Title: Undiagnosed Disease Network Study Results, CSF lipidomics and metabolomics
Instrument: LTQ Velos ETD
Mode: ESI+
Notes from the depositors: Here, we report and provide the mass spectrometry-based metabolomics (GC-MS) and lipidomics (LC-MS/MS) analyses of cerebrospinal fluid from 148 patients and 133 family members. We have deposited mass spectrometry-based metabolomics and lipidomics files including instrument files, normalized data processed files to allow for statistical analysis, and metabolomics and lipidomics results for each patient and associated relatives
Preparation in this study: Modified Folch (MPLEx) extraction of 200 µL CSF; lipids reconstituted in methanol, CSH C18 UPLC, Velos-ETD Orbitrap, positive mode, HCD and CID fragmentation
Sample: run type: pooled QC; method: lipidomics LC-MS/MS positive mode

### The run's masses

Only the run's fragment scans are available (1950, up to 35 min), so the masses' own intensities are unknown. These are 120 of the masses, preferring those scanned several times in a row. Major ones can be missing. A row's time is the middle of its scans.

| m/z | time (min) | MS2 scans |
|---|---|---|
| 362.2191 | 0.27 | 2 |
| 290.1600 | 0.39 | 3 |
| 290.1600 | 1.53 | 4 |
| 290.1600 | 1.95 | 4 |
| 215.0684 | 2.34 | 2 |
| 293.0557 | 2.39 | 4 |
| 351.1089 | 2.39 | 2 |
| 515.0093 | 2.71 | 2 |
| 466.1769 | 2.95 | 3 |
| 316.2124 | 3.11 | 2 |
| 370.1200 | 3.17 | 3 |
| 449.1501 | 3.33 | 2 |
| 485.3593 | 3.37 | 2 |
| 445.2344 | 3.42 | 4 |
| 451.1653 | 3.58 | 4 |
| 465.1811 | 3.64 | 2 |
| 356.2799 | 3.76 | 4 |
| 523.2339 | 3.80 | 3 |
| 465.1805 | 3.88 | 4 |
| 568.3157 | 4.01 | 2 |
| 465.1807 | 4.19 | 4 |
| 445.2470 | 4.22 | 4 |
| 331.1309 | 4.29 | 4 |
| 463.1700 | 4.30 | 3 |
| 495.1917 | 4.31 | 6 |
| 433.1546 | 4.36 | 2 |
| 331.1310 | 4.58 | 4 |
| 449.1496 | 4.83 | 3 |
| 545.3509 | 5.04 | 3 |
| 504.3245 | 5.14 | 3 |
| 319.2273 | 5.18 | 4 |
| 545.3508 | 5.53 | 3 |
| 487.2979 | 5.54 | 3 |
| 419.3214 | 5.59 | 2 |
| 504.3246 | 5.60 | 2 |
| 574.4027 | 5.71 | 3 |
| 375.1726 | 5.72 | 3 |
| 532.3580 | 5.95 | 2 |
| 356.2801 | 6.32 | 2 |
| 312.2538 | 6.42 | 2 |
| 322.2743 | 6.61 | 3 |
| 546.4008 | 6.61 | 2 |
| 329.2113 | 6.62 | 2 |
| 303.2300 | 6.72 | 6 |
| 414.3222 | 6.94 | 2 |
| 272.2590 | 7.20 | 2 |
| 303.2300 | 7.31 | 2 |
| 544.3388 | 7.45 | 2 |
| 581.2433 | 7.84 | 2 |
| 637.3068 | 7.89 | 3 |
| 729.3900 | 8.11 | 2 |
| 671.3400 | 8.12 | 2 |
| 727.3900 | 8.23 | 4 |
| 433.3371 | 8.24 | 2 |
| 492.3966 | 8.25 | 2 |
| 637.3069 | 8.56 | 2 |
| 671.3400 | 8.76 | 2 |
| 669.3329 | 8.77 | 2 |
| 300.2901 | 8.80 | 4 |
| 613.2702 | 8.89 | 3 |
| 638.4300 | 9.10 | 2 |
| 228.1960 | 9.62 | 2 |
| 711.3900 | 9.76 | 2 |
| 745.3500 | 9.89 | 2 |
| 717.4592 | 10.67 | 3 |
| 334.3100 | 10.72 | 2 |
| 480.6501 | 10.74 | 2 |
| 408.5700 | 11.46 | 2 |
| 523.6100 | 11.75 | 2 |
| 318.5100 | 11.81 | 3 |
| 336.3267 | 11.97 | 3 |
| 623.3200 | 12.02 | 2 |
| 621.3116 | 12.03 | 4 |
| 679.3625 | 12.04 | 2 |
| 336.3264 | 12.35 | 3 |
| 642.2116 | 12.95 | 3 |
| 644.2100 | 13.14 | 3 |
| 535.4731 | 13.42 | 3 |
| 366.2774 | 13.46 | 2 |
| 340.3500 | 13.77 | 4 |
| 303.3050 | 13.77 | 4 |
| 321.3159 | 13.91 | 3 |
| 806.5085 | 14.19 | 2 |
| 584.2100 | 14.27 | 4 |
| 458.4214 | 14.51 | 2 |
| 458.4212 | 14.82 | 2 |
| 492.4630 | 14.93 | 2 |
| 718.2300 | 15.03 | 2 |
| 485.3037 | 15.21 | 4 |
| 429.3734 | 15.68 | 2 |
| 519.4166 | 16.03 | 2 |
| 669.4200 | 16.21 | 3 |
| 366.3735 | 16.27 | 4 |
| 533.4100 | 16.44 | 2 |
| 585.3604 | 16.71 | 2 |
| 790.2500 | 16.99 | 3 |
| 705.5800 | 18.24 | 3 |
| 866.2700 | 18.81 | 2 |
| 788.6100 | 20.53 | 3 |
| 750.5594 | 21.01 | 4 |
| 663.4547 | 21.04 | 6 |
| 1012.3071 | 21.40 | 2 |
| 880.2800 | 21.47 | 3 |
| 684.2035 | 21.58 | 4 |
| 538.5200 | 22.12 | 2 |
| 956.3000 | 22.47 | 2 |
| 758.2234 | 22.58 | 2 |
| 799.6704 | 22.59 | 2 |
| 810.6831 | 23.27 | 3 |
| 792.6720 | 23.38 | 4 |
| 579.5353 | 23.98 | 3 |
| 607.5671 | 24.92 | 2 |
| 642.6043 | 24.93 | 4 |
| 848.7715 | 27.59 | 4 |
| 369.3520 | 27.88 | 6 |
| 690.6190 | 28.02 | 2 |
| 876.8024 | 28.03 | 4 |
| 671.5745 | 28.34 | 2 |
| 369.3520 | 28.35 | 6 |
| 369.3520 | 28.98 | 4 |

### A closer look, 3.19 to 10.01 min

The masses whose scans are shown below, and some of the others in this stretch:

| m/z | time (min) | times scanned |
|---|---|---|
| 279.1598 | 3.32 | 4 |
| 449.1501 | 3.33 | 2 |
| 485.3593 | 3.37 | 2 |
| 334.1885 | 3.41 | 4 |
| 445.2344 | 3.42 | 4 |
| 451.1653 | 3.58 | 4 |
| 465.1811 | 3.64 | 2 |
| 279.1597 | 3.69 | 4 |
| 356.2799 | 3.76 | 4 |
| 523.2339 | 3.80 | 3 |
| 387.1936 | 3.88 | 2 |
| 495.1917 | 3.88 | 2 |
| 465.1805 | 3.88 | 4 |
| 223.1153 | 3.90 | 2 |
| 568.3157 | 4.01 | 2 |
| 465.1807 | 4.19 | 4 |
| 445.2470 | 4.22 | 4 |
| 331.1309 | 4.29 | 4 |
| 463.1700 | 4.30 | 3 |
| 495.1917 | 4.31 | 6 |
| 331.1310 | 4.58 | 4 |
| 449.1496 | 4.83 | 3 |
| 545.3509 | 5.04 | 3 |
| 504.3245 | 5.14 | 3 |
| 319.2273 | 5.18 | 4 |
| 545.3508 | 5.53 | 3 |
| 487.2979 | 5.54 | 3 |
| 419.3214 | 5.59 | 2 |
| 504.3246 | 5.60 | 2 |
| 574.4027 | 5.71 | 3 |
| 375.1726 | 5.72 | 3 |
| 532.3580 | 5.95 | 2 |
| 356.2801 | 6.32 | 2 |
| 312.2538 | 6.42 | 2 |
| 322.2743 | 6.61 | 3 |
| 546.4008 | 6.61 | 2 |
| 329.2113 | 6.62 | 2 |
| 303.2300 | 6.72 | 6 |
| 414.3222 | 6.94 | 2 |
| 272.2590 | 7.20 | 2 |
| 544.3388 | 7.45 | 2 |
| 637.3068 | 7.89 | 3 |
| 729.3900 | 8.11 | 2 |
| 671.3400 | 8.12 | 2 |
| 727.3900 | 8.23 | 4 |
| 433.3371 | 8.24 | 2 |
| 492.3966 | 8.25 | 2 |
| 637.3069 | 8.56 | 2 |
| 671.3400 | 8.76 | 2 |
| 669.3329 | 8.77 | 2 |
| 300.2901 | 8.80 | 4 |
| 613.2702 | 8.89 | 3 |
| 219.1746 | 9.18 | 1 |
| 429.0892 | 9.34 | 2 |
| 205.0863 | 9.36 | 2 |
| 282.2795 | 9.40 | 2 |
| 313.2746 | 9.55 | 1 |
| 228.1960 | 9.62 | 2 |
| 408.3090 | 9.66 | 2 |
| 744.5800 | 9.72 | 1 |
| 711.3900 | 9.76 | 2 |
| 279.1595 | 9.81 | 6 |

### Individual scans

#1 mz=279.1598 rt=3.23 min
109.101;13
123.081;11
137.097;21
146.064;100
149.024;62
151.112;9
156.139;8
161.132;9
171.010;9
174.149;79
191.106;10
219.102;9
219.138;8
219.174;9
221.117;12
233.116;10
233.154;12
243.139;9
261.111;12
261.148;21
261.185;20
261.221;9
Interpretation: The ion is C16H23O4+.

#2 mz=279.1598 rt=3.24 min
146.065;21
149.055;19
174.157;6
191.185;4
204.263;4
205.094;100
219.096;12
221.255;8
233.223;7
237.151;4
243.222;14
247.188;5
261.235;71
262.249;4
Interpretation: Tentative composition C16H23O4+. A better scan would help confirm this. Some main peaks are unassigned, so the spectrum may be mixed.

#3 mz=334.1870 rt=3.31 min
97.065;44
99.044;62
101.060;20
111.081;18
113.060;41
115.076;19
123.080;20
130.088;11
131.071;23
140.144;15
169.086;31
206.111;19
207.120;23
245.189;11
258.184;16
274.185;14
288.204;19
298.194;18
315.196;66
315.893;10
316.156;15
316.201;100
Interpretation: Tentative composition C15H28NO7+. This spectrum alone may not be enough to confirm it.

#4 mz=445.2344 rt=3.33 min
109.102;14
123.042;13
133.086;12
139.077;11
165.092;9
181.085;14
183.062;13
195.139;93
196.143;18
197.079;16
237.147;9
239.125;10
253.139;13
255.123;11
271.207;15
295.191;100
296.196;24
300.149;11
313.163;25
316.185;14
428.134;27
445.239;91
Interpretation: By mass alone: 165.092 C10H13O2+, 109.102 C8H13+. No formula scored well. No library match.

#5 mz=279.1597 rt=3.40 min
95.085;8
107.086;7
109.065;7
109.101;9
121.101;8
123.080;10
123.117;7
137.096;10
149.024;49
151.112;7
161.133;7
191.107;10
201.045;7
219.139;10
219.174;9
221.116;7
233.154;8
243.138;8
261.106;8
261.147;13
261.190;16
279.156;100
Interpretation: Ion C16H23O4+, likely [M+H]+ of C16H22O4; structure open. Class: Benzene and substituted derivatives.
Peaks:
m/z 95.085 C7H11+
m/z 107.086 C8H11+
m/z 109.065 C7H9O+
m/z 109.101 C8H13+
m/z 121.101 C9H13+
m/z 123.080 C8H11O+
m/z 123.117 C9H15+
m/z 137.096 C9H13O+
m/z 149.024 C8H5O3+
m/z 151.112 C10H15O+
m/z 161.133 C12H17+
m/z 191.107 C12H15O2+
m/z 219.139 C14H19O2+
m/z 233.154 C15H21O2+
m/z 243.138 C16H19O2+
Ranked candidates for C16H22O4 [M+H]+:
Dibutyl phthalate, CCCCOC(=O)c1ccccc1C(=O)OCCCC 17%
Octyl hydrogen phthalate, CCCCCCCCOC(=O)c1ccccc1C(=O)O 5%
Diisobutyl phthalate, CC(C)COC(=O)c1ccccc1C(=O)OCC(C)C 4%
MEHP, CCCCC(CC)COC(=O)c1ccccc1C(=O)O 4%
not listed 70%

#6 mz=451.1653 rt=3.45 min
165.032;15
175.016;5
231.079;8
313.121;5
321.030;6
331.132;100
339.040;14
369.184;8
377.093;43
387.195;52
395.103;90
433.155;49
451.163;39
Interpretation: Mass differences fit H2O to 433.155, C4H8 to 395.103. Tentative formulas, best first: C19H33O8P2+, score 0.78; C24H29NaO5P+, score 0.12. Top candidate: [M+H]+ of C19H32O8P2. Assuming C19H33O8P2+: peaks explained: 433.155 C19H31O7P2+, 395.103 C15H25O8P2+, 377.093 C15H23O7P2+, 369.184 C19H30O5P+, 339.040 C11H17O8P2+, 321.030 C11H15O7P2+, 313.121 C15H22O5P+, 231.079 C10H16O4P+, 175.016 C6H8O4P+, 165.032 C5H10O4P+. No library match.

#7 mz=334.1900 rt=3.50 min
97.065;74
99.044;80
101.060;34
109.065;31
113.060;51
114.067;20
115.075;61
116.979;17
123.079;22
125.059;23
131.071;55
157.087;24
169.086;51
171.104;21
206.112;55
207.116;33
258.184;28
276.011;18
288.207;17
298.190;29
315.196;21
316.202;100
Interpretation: By mass alone: 157.087 C8H13O3+, 131.071 C6H11O3+, 115.075 C6H11O2+, 114.067 C4H8N3O+, 113.060 C6H9O2+, 109.065 C7H9O+, 101.060 C5H9O2+, 99.044 C5H7O2+, 97.065 C6H9O+. No formula scored well. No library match.

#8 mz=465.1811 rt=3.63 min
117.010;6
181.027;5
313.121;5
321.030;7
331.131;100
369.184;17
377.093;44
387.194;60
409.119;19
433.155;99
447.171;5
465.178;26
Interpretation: Mass differences fit CH4O to 433.155, C4H8 to 409.119. Tentative formulas, best first: C20H35O8P2+, score 0.76. Top candidate: [M+H]+ of C20H34O8P2. Assuming C20H35O8P2+: fragment formulas: 447.171 C20H33O7P2+, 433.155 C19H31O7P2+, 409.119 C16H27O8P2+, 377.093 C15H23O7P2+, 369.184 C19H30O5P+, 321.030 C11H15O7P2+, 313.121 C15H22O5P+, 181.027 C5H10O5P+. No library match.

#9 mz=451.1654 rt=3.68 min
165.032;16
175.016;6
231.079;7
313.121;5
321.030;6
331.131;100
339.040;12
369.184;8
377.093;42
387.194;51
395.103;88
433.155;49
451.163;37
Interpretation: Mass differences fit H2O to 433.155, C4H8 to 395.103. Tentative formulas, best first: C19H33O8P2+, score 0.75; C24H29NaO5P+, score 0.09. Top candidate: [M+H]+ of C19H32O8P2. Assuming C19H33O8P2+: peaks explained: 433.155 C19H31O7P2+, 395.103 C15H25O8P2+, 377.093 C15H23O7P2+, 369.184 C19H30O5P+, 339.040 C11H17O8P2+, 321.030 C11H15O7P2+, 313.121 C15H22O5P+, 231.079 C10H16O4P+, 175.016 C6H8O4P+, 165.032 C5H10O4P+. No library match.

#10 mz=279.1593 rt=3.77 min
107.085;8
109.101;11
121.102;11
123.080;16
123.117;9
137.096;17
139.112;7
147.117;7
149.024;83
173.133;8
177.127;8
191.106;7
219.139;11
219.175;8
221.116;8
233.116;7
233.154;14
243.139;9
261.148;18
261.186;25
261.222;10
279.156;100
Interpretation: Ion C16H23O4+, likely [M+H]+ of C16H22O4; structure open.
Peaks:
m/z 107.085 C8H11+
m/z 109.101 C8H13+
m/z 121.102 C9H13+
m/z 123.080 C8H11O+
m/z 123.117 C9H15+
m/z 137.096 C9H13O+
m/z 139.112 C9H15O+
m/z 147.117 C11H15+
m/z 149.024 C8H5O3+
m/z 173.133 C13H17+
m/z 219.139 C14H19O2+
m/z 233.154 C15H21O2+
m/z 243.139 C16H19O2+
Ranked candidates for C16H22O4 [M+H]+:
Dibutyl phthalate, CCCCOC(=O)c1ccccc1C(=O)OCCCC 17%
Octyl hydrogen phthalate, CCCCCCCCOC(=O)c1ccccc1C(=O)O 4%
not listed 79%

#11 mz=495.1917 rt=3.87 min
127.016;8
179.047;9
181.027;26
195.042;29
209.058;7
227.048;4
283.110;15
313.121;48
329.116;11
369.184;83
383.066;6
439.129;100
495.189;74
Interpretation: Mass differences fit C4H8 to 439.129. Tentative formulas, best first: C21H37O9P2+, score 0.75. Top candidate: [M+H]+ of C21H36O9P2. Assuming C21H37O9P2+: fragment formulas: 439.129 C17H29O9P2+, 383.066 C13H21O9P2+, 369.184 C19H30O5P+, 329.116 C15H22O6P+, 313.121 C15H22O5P+, 283.110 C14H20O4P+, 227.048 C10H12O4P+, 209.058 C7H14O5P+, 195.042 C6H12O5P+, 181.027 C5H10O5P+, 179.047 C6H12O4P+, 127.016 C2H8O4P+. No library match.

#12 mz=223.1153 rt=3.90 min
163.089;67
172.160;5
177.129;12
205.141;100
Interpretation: The ion is C13H19OS+. A better scan would help confirm this. Some main peaks are unassigned, so the spectrum may be mixed.

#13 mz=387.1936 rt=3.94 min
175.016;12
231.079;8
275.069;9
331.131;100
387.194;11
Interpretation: Mass differences fit C4H8 to 331.131. Tentative formulas, best first: C19H32O6P+, score 0.60; C24H28NaO3+, score 0.10. Top candidate: [M+H]+ of C19H31O6P. Assuming C19H32O6P+: peaks explained: 331.131 C15H24O6P+, 275.069 C11H16O6P+, 231.079 C10H16O4P+, 175.016 C6H8O4P+. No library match.

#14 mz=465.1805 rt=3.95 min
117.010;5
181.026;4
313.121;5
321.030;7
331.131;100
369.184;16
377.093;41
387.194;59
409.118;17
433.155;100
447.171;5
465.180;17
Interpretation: Mass differences fit CH4O to 433.155, C4H8 to 409.118. Tentative formulas, best first: C20H35O8P2+, score 0.81. Top candidate: [M+H]+ of C20H34O8P2. Assuming C20H35O8P2+: assigned ions: 447.171 C20H33O7P2+, 433.155 C19H31O7P2+, 409.118 C16H27O8P2+, 377.093 C15H23O7P2+, 369.184 C19H30O5P+, 321.030 C11H15O7P2+, 313.121 C15H22O5P+, 181.026 C5H10O5P+. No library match.

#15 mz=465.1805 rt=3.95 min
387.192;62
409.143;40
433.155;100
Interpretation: Mass differences fit CH4O to 433.155. Tentative formulas, best first: C21H29N4O6S+, score 0.25. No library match.

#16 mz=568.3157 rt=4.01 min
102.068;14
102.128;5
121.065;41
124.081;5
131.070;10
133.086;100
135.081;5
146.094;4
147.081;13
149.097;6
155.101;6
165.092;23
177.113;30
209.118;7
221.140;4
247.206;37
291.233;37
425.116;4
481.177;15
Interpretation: By mass alone: 165.092 C10H13O2+, 149.097 C10H13O+, 133.086 C6H13O3+, 131.070 C6H11O3+, 121.065 C8H9O+, 102.128 C6H16N+. Tentative formulas, best first: C26H50NO10S+, score 0.25. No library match.

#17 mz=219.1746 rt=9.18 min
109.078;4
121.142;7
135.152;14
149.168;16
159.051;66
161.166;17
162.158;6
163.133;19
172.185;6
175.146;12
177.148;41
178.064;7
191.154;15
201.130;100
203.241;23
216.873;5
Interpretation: Tentative composition C15H23O+. A better scan would help confirm this. Some main peaks are unassigned, so the spectrum may be mixed.

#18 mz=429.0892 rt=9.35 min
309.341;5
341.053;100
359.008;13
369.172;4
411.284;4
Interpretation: Likely siloxane background ion. A better scan would help confirm this.

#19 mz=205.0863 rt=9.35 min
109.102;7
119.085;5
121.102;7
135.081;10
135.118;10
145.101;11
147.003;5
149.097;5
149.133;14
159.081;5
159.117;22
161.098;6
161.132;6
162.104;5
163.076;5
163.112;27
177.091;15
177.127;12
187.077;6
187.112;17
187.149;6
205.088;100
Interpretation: Tentative composition C12H13O3+. A better scan would help confirm this.

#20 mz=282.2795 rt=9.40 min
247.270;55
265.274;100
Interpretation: The ion is C18H36NO+. A better scan would help confirm this.

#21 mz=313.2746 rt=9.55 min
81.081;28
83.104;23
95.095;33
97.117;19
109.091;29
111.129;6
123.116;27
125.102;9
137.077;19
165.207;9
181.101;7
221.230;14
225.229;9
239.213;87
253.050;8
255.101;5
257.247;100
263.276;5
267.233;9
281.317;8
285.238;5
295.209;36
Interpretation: Tentative composition C19H37O3+.

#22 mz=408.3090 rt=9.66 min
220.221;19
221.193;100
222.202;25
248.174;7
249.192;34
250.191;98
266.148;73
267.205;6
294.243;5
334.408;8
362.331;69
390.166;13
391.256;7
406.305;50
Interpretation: Tentative composition C22H43NNaO4+. Another ion of the same compound would help confirm this.

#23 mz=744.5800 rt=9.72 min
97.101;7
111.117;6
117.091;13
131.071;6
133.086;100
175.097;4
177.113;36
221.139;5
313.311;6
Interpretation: [M+NH4]+ of C38H78O12; a weak lead is CCCCCCCCCCCCCCCCOCCOCCOCCOCCOCCOCCOCCOCCOCCOCCOCCO or something close to it.
Peaks:
m/z 97.101 C7H13+
m/z 111.117 C8H15+
m/z 117.091 C6H13O2+
m/z 131.071 C6H11O3+
m/z 133.086 C6H13O3+
m/z 175.097 C8H15O4+
m/z 177.113 C8H17O4+
m/z 221.139 C10H21O5+
m/z 313.311 C20H41O2+

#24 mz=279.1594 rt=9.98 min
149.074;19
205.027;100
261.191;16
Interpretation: The ion is C16H23O4+. A better scan would help confirm this. Some main peaks are unassigned, so the spectrum may be mixed.

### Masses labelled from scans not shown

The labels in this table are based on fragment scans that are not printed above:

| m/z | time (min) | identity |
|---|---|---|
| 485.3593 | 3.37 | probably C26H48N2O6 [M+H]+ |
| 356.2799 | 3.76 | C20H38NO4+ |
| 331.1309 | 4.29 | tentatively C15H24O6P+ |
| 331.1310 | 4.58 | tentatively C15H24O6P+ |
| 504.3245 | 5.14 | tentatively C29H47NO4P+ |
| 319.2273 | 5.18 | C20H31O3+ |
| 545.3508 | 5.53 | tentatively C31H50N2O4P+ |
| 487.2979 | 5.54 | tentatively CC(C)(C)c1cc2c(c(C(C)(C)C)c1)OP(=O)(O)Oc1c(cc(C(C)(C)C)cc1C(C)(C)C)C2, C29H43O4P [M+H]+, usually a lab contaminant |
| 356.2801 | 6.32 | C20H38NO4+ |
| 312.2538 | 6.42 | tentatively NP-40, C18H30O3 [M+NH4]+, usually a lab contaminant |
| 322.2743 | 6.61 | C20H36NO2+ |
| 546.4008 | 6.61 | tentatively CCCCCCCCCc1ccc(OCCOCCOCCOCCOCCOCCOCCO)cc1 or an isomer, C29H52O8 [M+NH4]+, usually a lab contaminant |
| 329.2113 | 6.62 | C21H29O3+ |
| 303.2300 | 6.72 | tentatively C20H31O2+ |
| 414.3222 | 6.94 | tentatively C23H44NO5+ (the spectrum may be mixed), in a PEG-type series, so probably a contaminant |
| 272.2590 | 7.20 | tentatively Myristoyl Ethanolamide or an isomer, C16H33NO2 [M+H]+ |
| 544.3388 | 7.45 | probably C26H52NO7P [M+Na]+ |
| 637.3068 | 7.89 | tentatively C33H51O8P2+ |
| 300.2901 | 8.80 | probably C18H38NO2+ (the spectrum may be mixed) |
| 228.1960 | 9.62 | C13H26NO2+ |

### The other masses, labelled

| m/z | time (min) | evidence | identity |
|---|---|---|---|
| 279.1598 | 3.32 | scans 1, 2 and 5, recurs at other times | probably C16H22O4 [M+H]+ (perhaps background, or a peak's tail) |
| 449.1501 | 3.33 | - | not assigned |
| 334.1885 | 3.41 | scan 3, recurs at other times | tentatively C15H28NO7+ (perhaps background, or a peak's tail) |
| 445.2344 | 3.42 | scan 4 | not assigned |
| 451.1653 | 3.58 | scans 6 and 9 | not assigned |
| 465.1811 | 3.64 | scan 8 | not assigned |
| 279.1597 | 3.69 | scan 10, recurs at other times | probably C16H22O4 [M+H]+ (perhaps background, or a peak's tail) |
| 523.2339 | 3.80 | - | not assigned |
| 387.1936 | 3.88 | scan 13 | not assigned |
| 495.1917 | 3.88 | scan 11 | not assigned |
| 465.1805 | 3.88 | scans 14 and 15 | not assigned |
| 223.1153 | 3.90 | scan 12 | probably C13H19OS+ (the spectrum may be mixed) |
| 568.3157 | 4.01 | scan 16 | not assigned |
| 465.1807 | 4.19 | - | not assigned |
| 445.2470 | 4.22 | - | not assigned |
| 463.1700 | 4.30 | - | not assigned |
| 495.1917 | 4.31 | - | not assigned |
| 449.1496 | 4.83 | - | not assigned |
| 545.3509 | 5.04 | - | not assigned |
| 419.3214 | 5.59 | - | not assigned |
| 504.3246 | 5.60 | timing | probably [M+NH4]+ of the molecule that gives 487.2979 (C29H43O4P), usually a lab contaminant |
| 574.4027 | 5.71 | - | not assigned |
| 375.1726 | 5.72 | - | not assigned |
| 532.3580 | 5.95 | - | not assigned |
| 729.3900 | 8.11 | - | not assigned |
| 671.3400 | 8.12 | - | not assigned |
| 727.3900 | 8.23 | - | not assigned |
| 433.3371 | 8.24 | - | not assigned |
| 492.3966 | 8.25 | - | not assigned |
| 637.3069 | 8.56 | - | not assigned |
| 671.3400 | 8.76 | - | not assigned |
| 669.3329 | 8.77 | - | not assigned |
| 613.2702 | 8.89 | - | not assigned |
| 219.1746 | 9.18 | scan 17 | tentatively C15H23O+ (the spectrum may be mixed) |
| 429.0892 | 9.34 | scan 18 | probably a siloxane background ion |
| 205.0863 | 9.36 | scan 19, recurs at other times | tentatively C12H13O3+ (perhaps background, or a peak's tail) |
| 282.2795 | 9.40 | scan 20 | probably C18H36NO+ |
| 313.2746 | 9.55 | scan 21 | tentatively C19H37O3+ |
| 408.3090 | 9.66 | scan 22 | tentatively C22H43NNaO4+ |
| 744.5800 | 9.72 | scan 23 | tentatively CCCCCCCCCCCCCCCCOCCOCCOCCOCCOCCOCCOCCOCCOCCOCCOCCO or an isomer, C38H78O12 [M+NH4]+, usually a lab contaminant |
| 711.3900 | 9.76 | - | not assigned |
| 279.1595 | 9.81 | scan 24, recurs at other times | probably C16H23O4+ (the spectrum may be mixed) (perhaps background, or a peak's tail) |

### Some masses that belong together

- At 5.54 min, 2 masses probably come from one molecule, tentatively CC(C)(C)c1cc2c(c(C(C)(C)C)c1)OP(=O)(O)Oc1c(cc(C(C)(C)C)cc1C(C)(C)C)C2 (C29H43O4P), usually a lab contaminant: 487.2979 [M+H]+ and 504.3246 [M+NH4]+.